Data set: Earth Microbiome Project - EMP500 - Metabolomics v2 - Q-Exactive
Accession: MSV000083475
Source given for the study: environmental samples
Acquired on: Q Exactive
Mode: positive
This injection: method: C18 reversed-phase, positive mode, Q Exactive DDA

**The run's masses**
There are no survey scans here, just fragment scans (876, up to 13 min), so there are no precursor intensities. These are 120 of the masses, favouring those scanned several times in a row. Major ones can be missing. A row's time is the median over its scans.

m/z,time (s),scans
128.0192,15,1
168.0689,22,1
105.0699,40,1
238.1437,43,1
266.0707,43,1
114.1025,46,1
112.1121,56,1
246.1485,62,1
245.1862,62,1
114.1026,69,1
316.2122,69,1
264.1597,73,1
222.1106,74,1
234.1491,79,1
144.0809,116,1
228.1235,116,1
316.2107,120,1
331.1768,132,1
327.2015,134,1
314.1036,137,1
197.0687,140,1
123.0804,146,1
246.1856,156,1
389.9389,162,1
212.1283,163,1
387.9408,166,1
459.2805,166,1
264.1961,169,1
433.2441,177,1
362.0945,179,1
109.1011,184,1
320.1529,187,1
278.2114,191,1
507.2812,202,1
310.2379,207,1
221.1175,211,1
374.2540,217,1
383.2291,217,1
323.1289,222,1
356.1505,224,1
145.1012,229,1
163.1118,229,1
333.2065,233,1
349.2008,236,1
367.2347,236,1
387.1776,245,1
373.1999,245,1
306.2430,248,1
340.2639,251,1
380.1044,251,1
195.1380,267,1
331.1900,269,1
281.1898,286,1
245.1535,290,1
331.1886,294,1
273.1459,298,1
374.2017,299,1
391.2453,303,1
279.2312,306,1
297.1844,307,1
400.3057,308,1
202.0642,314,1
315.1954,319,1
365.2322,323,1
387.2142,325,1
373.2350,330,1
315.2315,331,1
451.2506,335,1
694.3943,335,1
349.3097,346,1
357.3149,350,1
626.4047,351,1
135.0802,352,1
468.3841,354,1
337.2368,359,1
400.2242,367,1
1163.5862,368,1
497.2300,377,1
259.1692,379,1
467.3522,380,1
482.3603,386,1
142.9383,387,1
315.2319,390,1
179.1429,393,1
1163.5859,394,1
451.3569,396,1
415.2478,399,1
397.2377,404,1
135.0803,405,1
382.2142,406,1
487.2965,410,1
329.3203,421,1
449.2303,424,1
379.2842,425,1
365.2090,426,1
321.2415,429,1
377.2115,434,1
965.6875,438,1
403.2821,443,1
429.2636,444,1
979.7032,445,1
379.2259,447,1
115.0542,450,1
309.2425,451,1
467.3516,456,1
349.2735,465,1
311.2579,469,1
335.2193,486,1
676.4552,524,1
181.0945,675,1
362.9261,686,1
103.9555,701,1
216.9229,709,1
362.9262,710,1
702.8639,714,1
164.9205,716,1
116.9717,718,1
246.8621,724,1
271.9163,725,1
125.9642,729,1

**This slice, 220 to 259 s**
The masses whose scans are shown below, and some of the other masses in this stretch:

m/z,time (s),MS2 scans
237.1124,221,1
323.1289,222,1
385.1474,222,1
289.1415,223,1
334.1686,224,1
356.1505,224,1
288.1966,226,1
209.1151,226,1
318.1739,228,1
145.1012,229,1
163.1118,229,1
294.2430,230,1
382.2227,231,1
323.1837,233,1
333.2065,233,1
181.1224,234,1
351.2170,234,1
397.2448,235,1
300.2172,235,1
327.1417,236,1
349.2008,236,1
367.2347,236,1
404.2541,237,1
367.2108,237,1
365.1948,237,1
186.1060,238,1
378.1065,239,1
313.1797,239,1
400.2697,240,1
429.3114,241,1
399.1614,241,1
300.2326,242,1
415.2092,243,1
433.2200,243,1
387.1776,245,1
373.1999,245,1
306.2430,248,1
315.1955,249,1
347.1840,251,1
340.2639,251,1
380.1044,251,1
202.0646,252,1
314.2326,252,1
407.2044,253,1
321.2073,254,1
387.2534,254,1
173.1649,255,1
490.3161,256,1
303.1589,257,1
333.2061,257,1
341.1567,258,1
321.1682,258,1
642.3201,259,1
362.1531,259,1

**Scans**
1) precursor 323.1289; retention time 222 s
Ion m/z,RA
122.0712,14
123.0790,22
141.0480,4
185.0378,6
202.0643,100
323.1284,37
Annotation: Ion formula probably C20H19O4+. A better scan would help confirm this.

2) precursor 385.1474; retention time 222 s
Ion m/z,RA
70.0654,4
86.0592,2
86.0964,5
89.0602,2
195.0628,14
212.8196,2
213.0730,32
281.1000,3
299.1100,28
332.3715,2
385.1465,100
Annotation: Fragments with one fitting formula: 89.0602 C4H9O2+, 86.0964 C5H12N+, 70.0654 C4H8N+. Commonly read as 86.0964 (leucine or isoleucine immonium), though other structures fit.

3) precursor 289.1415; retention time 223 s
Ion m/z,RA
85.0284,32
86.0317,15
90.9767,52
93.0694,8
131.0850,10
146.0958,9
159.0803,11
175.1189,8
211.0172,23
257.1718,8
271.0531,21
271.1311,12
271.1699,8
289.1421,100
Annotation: Mass differences fit H2O to 271.1311. Fragments with one fitting formula: 146.0958 C10H12N+, 131.0850 C10H11+, 93.0694 C7H9+, 85.0284 C4H5O2+.

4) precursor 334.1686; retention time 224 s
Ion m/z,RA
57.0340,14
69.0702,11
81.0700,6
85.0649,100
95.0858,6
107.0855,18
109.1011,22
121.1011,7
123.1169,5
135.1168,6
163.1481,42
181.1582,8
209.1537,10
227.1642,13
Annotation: Ion formula probably C15H28NO5S+. Confidence 0.78.
Peaks: 57.0340 = C3H5O+ | 69.0702 = C5H9+ | 81.0700 = C6H9+ | 85.0649 = C5H9O+ | 95.0858 = C7H11+ | 107.0855 = C8H11+ | 109.1011 = C8H13+ | 121.1011 = C9H13+ | 123.1169 = C9H15+ | 135.1168 = C10H15+ | 163.1481 = C12H19+ | 181.1582 = C12H21O+ | 209.1537 = C13H21O2+ | 227.1642 = C13H23O3+

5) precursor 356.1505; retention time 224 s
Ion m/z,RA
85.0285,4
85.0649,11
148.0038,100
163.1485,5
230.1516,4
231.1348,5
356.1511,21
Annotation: C15H27NNaO5S+; most likely C15H27NO5S as [M+Na]+. No structure assigned. Confidence 0.97.
Peaks: 85.0285 = C4H5O2+ | 85.0649 = C5H9O+ | 163.1485 = C12H19+ | 230.1516 = C13H21NNaO+ | 231.1348 = C13H20NaO2+ | 356.1511 = precursor

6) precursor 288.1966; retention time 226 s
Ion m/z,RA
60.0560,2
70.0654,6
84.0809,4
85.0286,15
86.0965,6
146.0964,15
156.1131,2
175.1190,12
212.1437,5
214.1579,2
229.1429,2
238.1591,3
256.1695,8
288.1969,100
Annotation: Ion formula C18H26NO2+; adduct and structure open. A better scan would help confirm this. Confidence 0.96.
Peaks: 70.0654 = C4H8N+ | 84.0809 = C5H10N+ | 85.0286 = C4H5O2+ | 86.0965 = C5H12N+ | 146.0964 = C10H12N+ | 212.1437 = C15H18N+ (loss of C3H8O2) | 238.1591 = C17H20N+ | 256.1695 = C17H22NO+ (loss of CH4O) | 288.1969 = precursor

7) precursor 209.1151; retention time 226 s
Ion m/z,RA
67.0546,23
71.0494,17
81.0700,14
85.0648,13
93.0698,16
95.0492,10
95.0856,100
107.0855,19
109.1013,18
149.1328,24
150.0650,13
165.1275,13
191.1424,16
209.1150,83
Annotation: Ion formula probably C10H18NaO3+. This spectrum alone may not be enough to confirm it. Confidence 0.72.
Peaks: 67.0546 = C5H7+ | 71.0494 = C4H7O+ | 81.0700 = C6H9+ | 85.0648 = C5H9O+ | 93.0698 = C7H9+ | 95.0492 = C6H7O+ | 95.0856 = C7H11+ | 107.0855 = C8H11+ | 109.1013 = C8H13+ | 209.1150 = precursor

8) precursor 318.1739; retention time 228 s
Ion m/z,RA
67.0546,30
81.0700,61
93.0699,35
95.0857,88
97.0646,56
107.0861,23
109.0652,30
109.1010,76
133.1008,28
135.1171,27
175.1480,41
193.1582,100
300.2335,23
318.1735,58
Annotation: C15H28NO4S+; most likely C15H27NO4S as [M+H]+. No structure assigned. Confidence 0.80.
Peaks: 67.0546 = C5H7+ | 81.0700 = C6H9+ | 93.0699 = C7H9+ | 95.0857 = C7H11+ | 97.0646 = C6H9O+ | 107.0861 = C8H11+ | 109.0652 = C7H9O+ | 109.1010 = C8H13+ | 133.1008 = C10H13+ | 135.1171 = C10H15+ | 175.1480 = C13H19+ | 193.1582 = C13H21O+ | 318.1735 = precursor

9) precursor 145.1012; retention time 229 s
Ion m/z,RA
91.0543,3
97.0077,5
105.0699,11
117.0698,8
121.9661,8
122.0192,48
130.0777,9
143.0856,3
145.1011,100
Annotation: Ion formula C11H13+; adduct and structure open.

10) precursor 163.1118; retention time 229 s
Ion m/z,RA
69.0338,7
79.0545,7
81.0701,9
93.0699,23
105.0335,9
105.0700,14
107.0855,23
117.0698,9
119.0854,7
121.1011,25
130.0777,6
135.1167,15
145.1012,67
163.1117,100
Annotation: Ion formula C11H15O+; adduct and structure open. Confidence 1.00.
Peaks: 69.0338 = C4H5O+ (loss of C7H10) | 79.0545 = C6H7+ (loss of C5H8O) | 81.0701 = C6H9+ (loss of C5H6O) | 93.0699 = C7H9+ (loss of C4H6O) | 105.0335 = C7H5O+ (loss of C4H10) | 105.0700 = C8H9+ (loss of C3H6O) | 107.0855 = C8H11+ (loss of C3H4O) | 117.0698 = C9H9+ (loss of C2H6O) | 119.0854 = C9H11+ (loss of C2H4O) | 121.1011 = C9H13+ (loss of C2H2O) | 135.1167 = C10H15+ (loss of CO) | 145.1012 = C11H13+ (loss of H2O) | 163.1117 = precursor

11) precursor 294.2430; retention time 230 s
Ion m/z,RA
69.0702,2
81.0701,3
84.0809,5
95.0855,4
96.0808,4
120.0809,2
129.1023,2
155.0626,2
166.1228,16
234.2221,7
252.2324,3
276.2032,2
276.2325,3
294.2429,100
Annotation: Ion formula C18H32NO2+; adduct and structure open. Confidence 0.93.
Peaks: 69.0702 = C5H9+ | 81.0701 = C6H9+ | 84.0809 = C5H10N+ | 95.0855 = C7H11+ | 96.0808 = C6H10N+ | 120.0809 = C8H10N+ | 166.1228 = C10H16NO+ | 234.2221 = C16H28N+ (loss of C2H4O2) | 252.2324 = C16H30NO+ (loss of C2H2O) | 276.2325 = C18H30NO+ (loss of H2O) | 294.2429 = precursor

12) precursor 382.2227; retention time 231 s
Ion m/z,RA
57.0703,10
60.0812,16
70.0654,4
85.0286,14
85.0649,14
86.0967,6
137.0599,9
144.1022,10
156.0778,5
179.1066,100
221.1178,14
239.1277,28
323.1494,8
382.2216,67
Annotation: Ion formula probably C20H32NO6+. Confidence 0.74.
Peaks: 57.0703 = C4H9+ | 60.0812 = C3H10N+ | 70.0654 = C4H8N+ | 85.0286 = C4H5O2+ | 85.0649 = C5H9O+ | 86.0967 = C5H12N+ | 137.0599 = C8H9O2+ | 144.1022 = C7H14NO2+ | 179.1066 = C11H15O2+ | 221.1178 = C13H17O3+ | 239.1277 = C13H19O4+ | 323.1494 = C17H23O6+ (loss of C3H9N) | 382.2216 = precursor

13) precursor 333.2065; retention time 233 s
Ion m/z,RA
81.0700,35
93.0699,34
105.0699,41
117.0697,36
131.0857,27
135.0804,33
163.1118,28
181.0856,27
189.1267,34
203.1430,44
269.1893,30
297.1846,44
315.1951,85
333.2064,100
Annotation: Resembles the [M+H-H2O]+ spectrum of Prostaglandin A1 (CCCCCC(O)C=CC1C=CC(=O)C1CCCCCCC(=O)O, m/z 319.2268); the precursor differs by +O -H2. That gives C20H29O4+. The scaffold is a hypothesis.
Peaks: 81.0700 = C6H9+ | 93.0699 = C7H9+ | 105.0699 = C8H9+ | 117.0697 = C9H9+ | 131.0857 = C10H11+ | 135.0804 = C9H11O+ | 189.1267 = C13H17O+ | 203.1430 = C14H19O+ | 269.1893 = C19H25O+ (loss of CH2O2 + H2O) | 297.1846 = C20H25O2+ (loss of 2 H2O) | 315.1951 = C20H27O3+ (loss of H2O) | 333.2064 = precursor

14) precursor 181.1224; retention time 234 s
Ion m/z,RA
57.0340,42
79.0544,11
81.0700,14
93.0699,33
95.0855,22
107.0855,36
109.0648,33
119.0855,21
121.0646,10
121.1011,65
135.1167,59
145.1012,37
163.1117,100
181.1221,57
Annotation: Tentative: Dihydroactinidiolide (C11H16O2, [M+H]+), C1(=O)C=C2C(C)(C)CCCC2(C)O1, or a close isomer.
Peaks: 79.0544 = C6H7+ | 81.0700 = C6H9+ | 93.0699 = C7H9+ (loss of C4H8O2) | 95.0855 = C7H11+ (loss of C4H6O2) | 107.0855 = C8H11+ (loss of C3H6O2) | 119.0855 = C9H11+ (loss of C2H6O2) | 121.0646 = C8H9O+ (loss of C3H8O) | 121.1011 = C9H13+ (loss of C2H4O2) | 135.1167 = C10H15+ (loss of CH2O2) | 145.1012 = C11H13+ (loss of 2 H2O) | 163.1117 = C11H15O+ (loss of H2O) | 181.1221 = precursor

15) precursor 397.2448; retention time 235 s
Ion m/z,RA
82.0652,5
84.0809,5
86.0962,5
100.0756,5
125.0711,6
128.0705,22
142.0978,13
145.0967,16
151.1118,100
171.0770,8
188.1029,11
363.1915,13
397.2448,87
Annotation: Ranked ion formulas (unconfirmed): C19H33N4O5+, score 0.64. Top candidate: [M+H]+ of C19H32N4O5. Assuming C19H33N4O5+: assigned product ions: 188.1029 C7H14N3O3+, 171.0770 C7H11N2O3+, 151.1118 C10H15O+, 145.0967 C6H13N2O2+, 142.0978 C6H12N3O+, 128.0705 C6H10NO2+, 125.0711 C6H9N2O+, 100.0756 C5H10NO+, 86.0962 C5H12N+, 84.0809 C5H10N+, 82.0652 C5H8N+.

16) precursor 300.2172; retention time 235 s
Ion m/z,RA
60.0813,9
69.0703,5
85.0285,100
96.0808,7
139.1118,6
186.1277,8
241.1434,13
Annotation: Level 3: CAR 9:1 | C16H29NO4 | [M+H]+. The chain is known only by its carbons and double bonds.
Peaks: 60.0813 = C3H10N+ | 69.0703 = C5H9+ | 85.0285 = C4H5O2+ | 96.0808 = C6H10N+ | 139.1118 = C9H15O+ | 186.1277 = C13H16N+ | 241.1434 = C13H21O4+ (loss of C3H9N)

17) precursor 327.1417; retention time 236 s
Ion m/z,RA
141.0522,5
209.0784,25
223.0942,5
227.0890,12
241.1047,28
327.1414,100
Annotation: C14H24NaO7+; most likely C14H24O7 as [M+Na]+. No structure assigned. Confidence 0.98.
Peaks: 141.0522 = C5H10NaO3+ | 209.0784 = C9H14NaO4+ | 223.0942 = C10H16NaO4+ | 227.0890 = C9H16NaO5+ | 241.1047 = C10H18NaO5+ (loss of C4H6O2) | 327.1414 = precursor

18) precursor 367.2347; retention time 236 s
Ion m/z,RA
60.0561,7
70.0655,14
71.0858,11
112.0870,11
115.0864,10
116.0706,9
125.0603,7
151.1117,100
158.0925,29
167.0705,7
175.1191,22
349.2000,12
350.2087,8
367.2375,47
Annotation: Ion formula probably C18H31N4O4+. Confidence 0.53. Likely class: Carboxylic acids and derivatives.
Peaks: 70.0655 = C4H8N+ | 71.0858 = C5H11+ | 112.0870 = C5H10N3+ | 115.0864 = C5H11N2O+ | 116.0706 = C5H10NO2+ | 125.0603 = C7H9O2+ | 151.1117 = C10H15O+ | 158.0925 = C6H12N3O2+ | 167.0705 = C9H11O3+ | 175.1191 = C6H15N4O2+ | 349.2000 = C18H27N3O4+• | 350.2087 = C18H28N3O4+ (loss of NH3) | 367.2375 = precursor

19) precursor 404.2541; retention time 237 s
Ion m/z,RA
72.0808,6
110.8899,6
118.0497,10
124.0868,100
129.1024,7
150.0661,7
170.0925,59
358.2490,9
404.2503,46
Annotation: Ion formula probably C22H34N3O4+. Confidence 0.80.
Peaks: 72.0808 = C4H10N+ | 118.0497 = C4H8NO3+ | 124.0868 = C6H10N3+ | 129.1024 = C6H13N2O+ | 150.0661 = C7H8N3O+ | 170.0925 = C7H12N3O2+ | 358.2490 = C21H32N3O2+ (loss of CH2O2) | 404.2503 = precursor

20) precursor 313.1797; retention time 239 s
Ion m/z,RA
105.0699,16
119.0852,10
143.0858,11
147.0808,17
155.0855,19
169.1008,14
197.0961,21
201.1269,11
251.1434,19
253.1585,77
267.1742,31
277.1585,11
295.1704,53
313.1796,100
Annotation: Ion formula C20H25O3+; adduct and structure open. Confidence 1.00.
Possible structures (probability): trenbolone acetate, CC(=O)OC1CCC2C3CCC4=CC(=O)CCC4=C3C=CC12C as [M+H]+: 0.20 | CCCCCC#CCC1C=CC(=O)C1=CC1OC1CCCC(=O)O as [M+H-H2O]+: 0.04 | other: 0.76
Peaks: 105.0699 = C8H9+ | 119.0852 = C9H11+ | 143.0858 = C11H11+ | 147.0808 = C10H11O+ | 155.0855 = C12H11+ | 169.1008 = C13H13+ | 197.0961 = C14H13O+ | 201.1269 = C14H17O+ | 251.1434 = C18H19O+ (loss of C2H6O2) | 253.1585 = C18H21O+ (loss of C2H4O2) | 267.1742 = C19H23O+ (loss of CH2O2) | 277.1585 = C20H21O+ (loss of 2 H2O) | 313.1796 = precursor

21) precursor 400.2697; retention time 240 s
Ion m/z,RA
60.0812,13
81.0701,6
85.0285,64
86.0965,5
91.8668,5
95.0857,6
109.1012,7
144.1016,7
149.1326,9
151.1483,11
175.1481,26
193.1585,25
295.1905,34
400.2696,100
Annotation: Fragments are those of a acylcarnitine. Mass fits CAR 14:2;O2, C21H37NO6, as [M+H]+.
Peaks: 60.0812 = C3H10N+ | 81.0701 = C6H9+ | 85.0285 = C4H5O2+ | 86.0965 = C5H12N+ | 95.0857 = C7H11+ | 109.1012 = C8H13+ | 144.1016 = C7H14NO2+ | 149.1326 = C11H17+ | 151.1483 = C11H19+ | 175.1481 = C13H19+ | 193.1585 = C13H21O+ | 295.1905 = C17H27O4+ | 400.2696 = precursor

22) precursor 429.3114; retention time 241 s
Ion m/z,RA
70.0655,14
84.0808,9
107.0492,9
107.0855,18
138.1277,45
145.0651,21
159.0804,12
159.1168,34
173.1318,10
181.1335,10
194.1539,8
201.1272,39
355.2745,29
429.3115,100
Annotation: Ion formula C26H41N2O3+; adduct and structure open. Confidence 0.96.
Peaks: 70.0655 = C4H8N+ | 84.0808 = C5H10N+ | 107.0492 = C7H7O+ | 107.0855 = C8H11+ | 138.1277 = C9H16N+ | 145.0651 = C10H9O+ | 159.0804 = C11H11O+ | 159.1168 = C12H15+ | 173.1318 = C13H17+ | 181.1335 = C10H17N2O+ | 194.1539 = C12H20NO+ | 201.1272 = C14H17O+ | 355.2745 = C23H35N2O+ (loss of C3H6O2) | 429.3115 = precursor

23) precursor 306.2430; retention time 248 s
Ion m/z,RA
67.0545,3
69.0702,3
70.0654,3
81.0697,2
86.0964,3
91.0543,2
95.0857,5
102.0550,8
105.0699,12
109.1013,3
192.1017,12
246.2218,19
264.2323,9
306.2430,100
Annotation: Ion formula C19H32NO2+; adduct and structure open. Confidence 0.99.
Peaks: 67.0545 = C5H7+ | 69.0702 = C5H9+ | 70.0654 = C4H8N+ | 81.0697 = C6H9+ | 86.0964 = C5H12N+ | 91.0543 = C7H7+ | 95.0857 = C7H11+ | 102.0550 = C4H8NO2+ | 105.0699 = C8H9+ | 109.1013 = C8H13+ | 192.1017 = C11H14NO2+ | 246.2218 = C17H28N+ (loss of C2H4O2) | 264.2323 = C17H30NO+ (loss of C2H2O) | 306.2430 = precursor

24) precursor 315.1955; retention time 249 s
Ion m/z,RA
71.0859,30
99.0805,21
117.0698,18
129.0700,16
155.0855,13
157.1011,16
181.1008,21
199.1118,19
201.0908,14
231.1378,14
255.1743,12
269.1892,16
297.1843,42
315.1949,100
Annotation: Ion formula C20H27O3+; adduct and structure open. Confidence 1.00.
Peaks: 71.0859 = C5H11+ | 99.0805 = C6H11O+ | 117.0698 = C9H9+ | 129.0700 = C10H9+ | 155.0855 = C12H11+ | 157.1011 = C12H13+ | 181.1008 = C14H13+ | 199.1118 = C14H15O+ | 201.0908 = C13H13O2+ | 231.1378 = C15H19O2+ (loss of C5H8O) | 255.1743 = C18H23O+ (loss of C2H4O2) | 269.1892 = C19H25O+ (loss of CH2O2) | 297.1843 = C20H25O2+ (loss of H2O) | 315.1949 = precursor

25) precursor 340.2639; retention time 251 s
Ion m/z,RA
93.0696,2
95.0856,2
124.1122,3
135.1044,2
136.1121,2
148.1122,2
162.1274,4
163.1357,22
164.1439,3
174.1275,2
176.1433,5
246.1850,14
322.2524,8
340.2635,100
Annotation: C23H34NO+; most likely C23H33NO as [M+H]+. No structure assigned. Confidence 0.77.
Peaks: 93.0696 = C7H9+ | 95.0856 = C7H11+ | 124.1122 = C8H14N+ | 136.1121 = C9H14N+ | 148.1122 = C10H14N+ | 162.1274 = C11H16N+ | 163.1357 = C11H17N+• | 164.1439 = C11H18N+ | 174.1275 = C12H16N+ | 176.1433 = C12H18N+ | 246.1850 = C16H24NO+ (loss of C7H10) | 322.2524 = C23H32N+ (loss of H2O) | 340.2635 = precursor

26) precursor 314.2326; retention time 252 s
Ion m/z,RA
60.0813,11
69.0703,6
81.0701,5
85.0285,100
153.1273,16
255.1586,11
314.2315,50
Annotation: [M+H]+ of CAR 10:1, C17H31NO4 (rule-based lipid annotation).
Peaks: 60.0813 = C3H10N+ | 69.0703 = C5H9+ | 81.0701 = C6H9+ | 85.0285 = C4H5O2+ | 153.1273 = C10H17O+ | 255.1586 = C14H23O4+ (loss of C3H9N) | 314.2315 = precursor

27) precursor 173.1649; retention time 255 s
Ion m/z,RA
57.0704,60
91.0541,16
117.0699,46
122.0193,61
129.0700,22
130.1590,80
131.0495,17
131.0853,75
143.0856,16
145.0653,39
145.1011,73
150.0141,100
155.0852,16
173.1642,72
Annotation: C9H21N2O+; most likely C9H20N2O as [M+H]+. No structure assigned.

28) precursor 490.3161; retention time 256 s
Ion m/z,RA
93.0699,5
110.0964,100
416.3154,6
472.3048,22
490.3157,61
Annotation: Ion formula C28H44NO6+; adduct and structure open. Confidence 1.00.
Peaks: 93.0699 = C7H9+ | 110.0964 = C7H12N+ | 416.3154 = C26H42NO3+ (loss of C2H2O3) | 472.3048 = C28H42NO5+ (loss of H2O) | 490.3157 = precursor

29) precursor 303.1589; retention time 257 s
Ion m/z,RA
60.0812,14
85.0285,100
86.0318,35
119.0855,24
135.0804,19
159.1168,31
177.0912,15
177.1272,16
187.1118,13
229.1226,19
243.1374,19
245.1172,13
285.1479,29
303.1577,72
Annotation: Ion formula C18H23O4+; adduct and structure open. Confidence 0.99.
Peaks: 85.0285 = C4H5O2+ | 119.0855 = C9H11+ | 135.0804 = C9H11O+ | 159.1168 = C12H15+ | 177.0912 = C11H13O2+ | 177.1272 = C12H17O+ | 187.1118 = C13H15O+ | 229.1226 = C15H17O2+ (loss of C3H6O2) | 243.1374 = C16H19O2+ (loss of C2H4O2) | 245.1172 = C15H17O3+ (loss of C3H6O) | 285.1479 = C18H21O3+ (loss of H2O) | 303.1577 = precursor

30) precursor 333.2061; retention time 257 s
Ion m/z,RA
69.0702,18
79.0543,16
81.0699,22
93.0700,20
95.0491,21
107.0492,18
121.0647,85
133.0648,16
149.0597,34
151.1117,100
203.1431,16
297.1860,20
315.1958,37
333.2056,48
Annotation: Ion formula C20H29O4+; adduct and structure open. Confidence 1.00.
Peaks: 69.0702 = C5H9+ | 79.0543 = C6H7+ | 81.0699 = C6H9+ | 93.0700 = C7H9+ | 95.0491 = C6H7O+ | 107.0492 = C7H7O+ | 121.0647 = C8H9O+ | 133.0648 = C9H9O+ | 149.0597 = C9H9O2+ | 151.1117 = C10H15O+ | 203.1431 = C14H19O+ | 297.1860 = C20H25O2+ (loss of 2 H2O) | 315.1958 = C20H27O3+ (loss of H2O) | 333.2056 = precursor

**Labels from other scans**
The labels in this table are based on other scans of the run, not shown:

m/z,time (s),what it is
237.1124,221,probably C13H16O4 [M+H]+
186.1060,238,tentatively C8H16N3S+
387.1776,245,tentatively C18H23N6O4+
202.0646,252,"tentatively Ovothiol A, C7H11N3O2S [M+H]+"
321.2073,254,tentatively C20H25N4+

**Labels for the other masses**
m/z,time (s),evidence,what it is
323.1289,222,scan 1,tentatively C20H19O4+
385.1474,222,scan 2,unknown
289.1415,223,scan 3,unknown
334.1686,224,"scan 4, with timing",probably [M+H]+ of the molecule that gives 356.1505 (C15H27NO5S)
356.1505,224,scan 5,probably C15H27NO5S [M+Na]+
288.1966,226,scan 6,probably C18H26NO2+
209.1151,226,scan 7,tentatively C10H18NaO3+
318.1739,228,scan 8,probably C15H27NO4S [M+H]+
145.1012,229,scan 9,probably C11H13+
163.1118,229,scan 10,C11H15O+
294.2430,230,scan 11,C18H32NO2+
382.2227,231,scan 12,tentatively C20H32NO6+
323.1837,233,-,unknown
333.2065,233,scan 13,C20H29O4+
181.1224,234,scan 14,"tentatively Dihydroactinidiolide or an isomer, C11H16O2 [M+H]+"
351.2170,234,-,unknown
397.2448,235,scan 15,unknown
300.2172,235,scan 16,"CAR 9:1, C16H29NO4 [M+H]+"
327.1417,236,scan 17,probably C14H24O7 [M+Na]+
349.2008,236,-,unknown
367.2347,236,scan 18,tentatively C18H31N4O4+
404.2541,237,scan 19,tentatively C22H34N3O4+
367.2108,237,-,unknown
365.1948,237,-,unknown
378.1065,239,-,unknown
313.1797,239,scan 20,C20H25O3+
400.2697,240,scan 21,"CAR 14:2;O2, C21H37NO6 [M+H]+"
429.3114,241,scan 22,C26H41N2O3+
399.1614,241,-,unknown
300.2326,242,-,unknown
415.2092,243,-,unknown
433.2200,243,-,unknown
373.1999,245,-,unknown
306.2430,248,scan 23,C19H32NO2+
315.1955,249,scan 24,C20H27O3+
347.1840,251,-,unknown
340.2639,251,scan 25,probably C23H33NO [M+H]+
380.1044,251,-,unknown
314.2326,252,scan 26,"CAR 10:1, C17H31NO4 [M+H]+"
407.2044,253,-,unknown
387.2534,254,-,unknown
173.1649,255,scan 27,probably C9H20N2O [M+H]+
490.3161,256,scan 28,C28H44NO6+
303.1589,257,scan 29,C18H23O4+
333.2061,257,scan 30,C20H29O4+
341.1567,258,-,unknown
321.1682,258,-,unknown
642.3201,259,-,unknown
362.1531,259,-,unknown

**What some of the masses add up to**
- At 224 s, 2 masses probably come from one molecule, C15H27NO5S: 356.1505 [M+Na]+ and 334.1686 [M+H]+.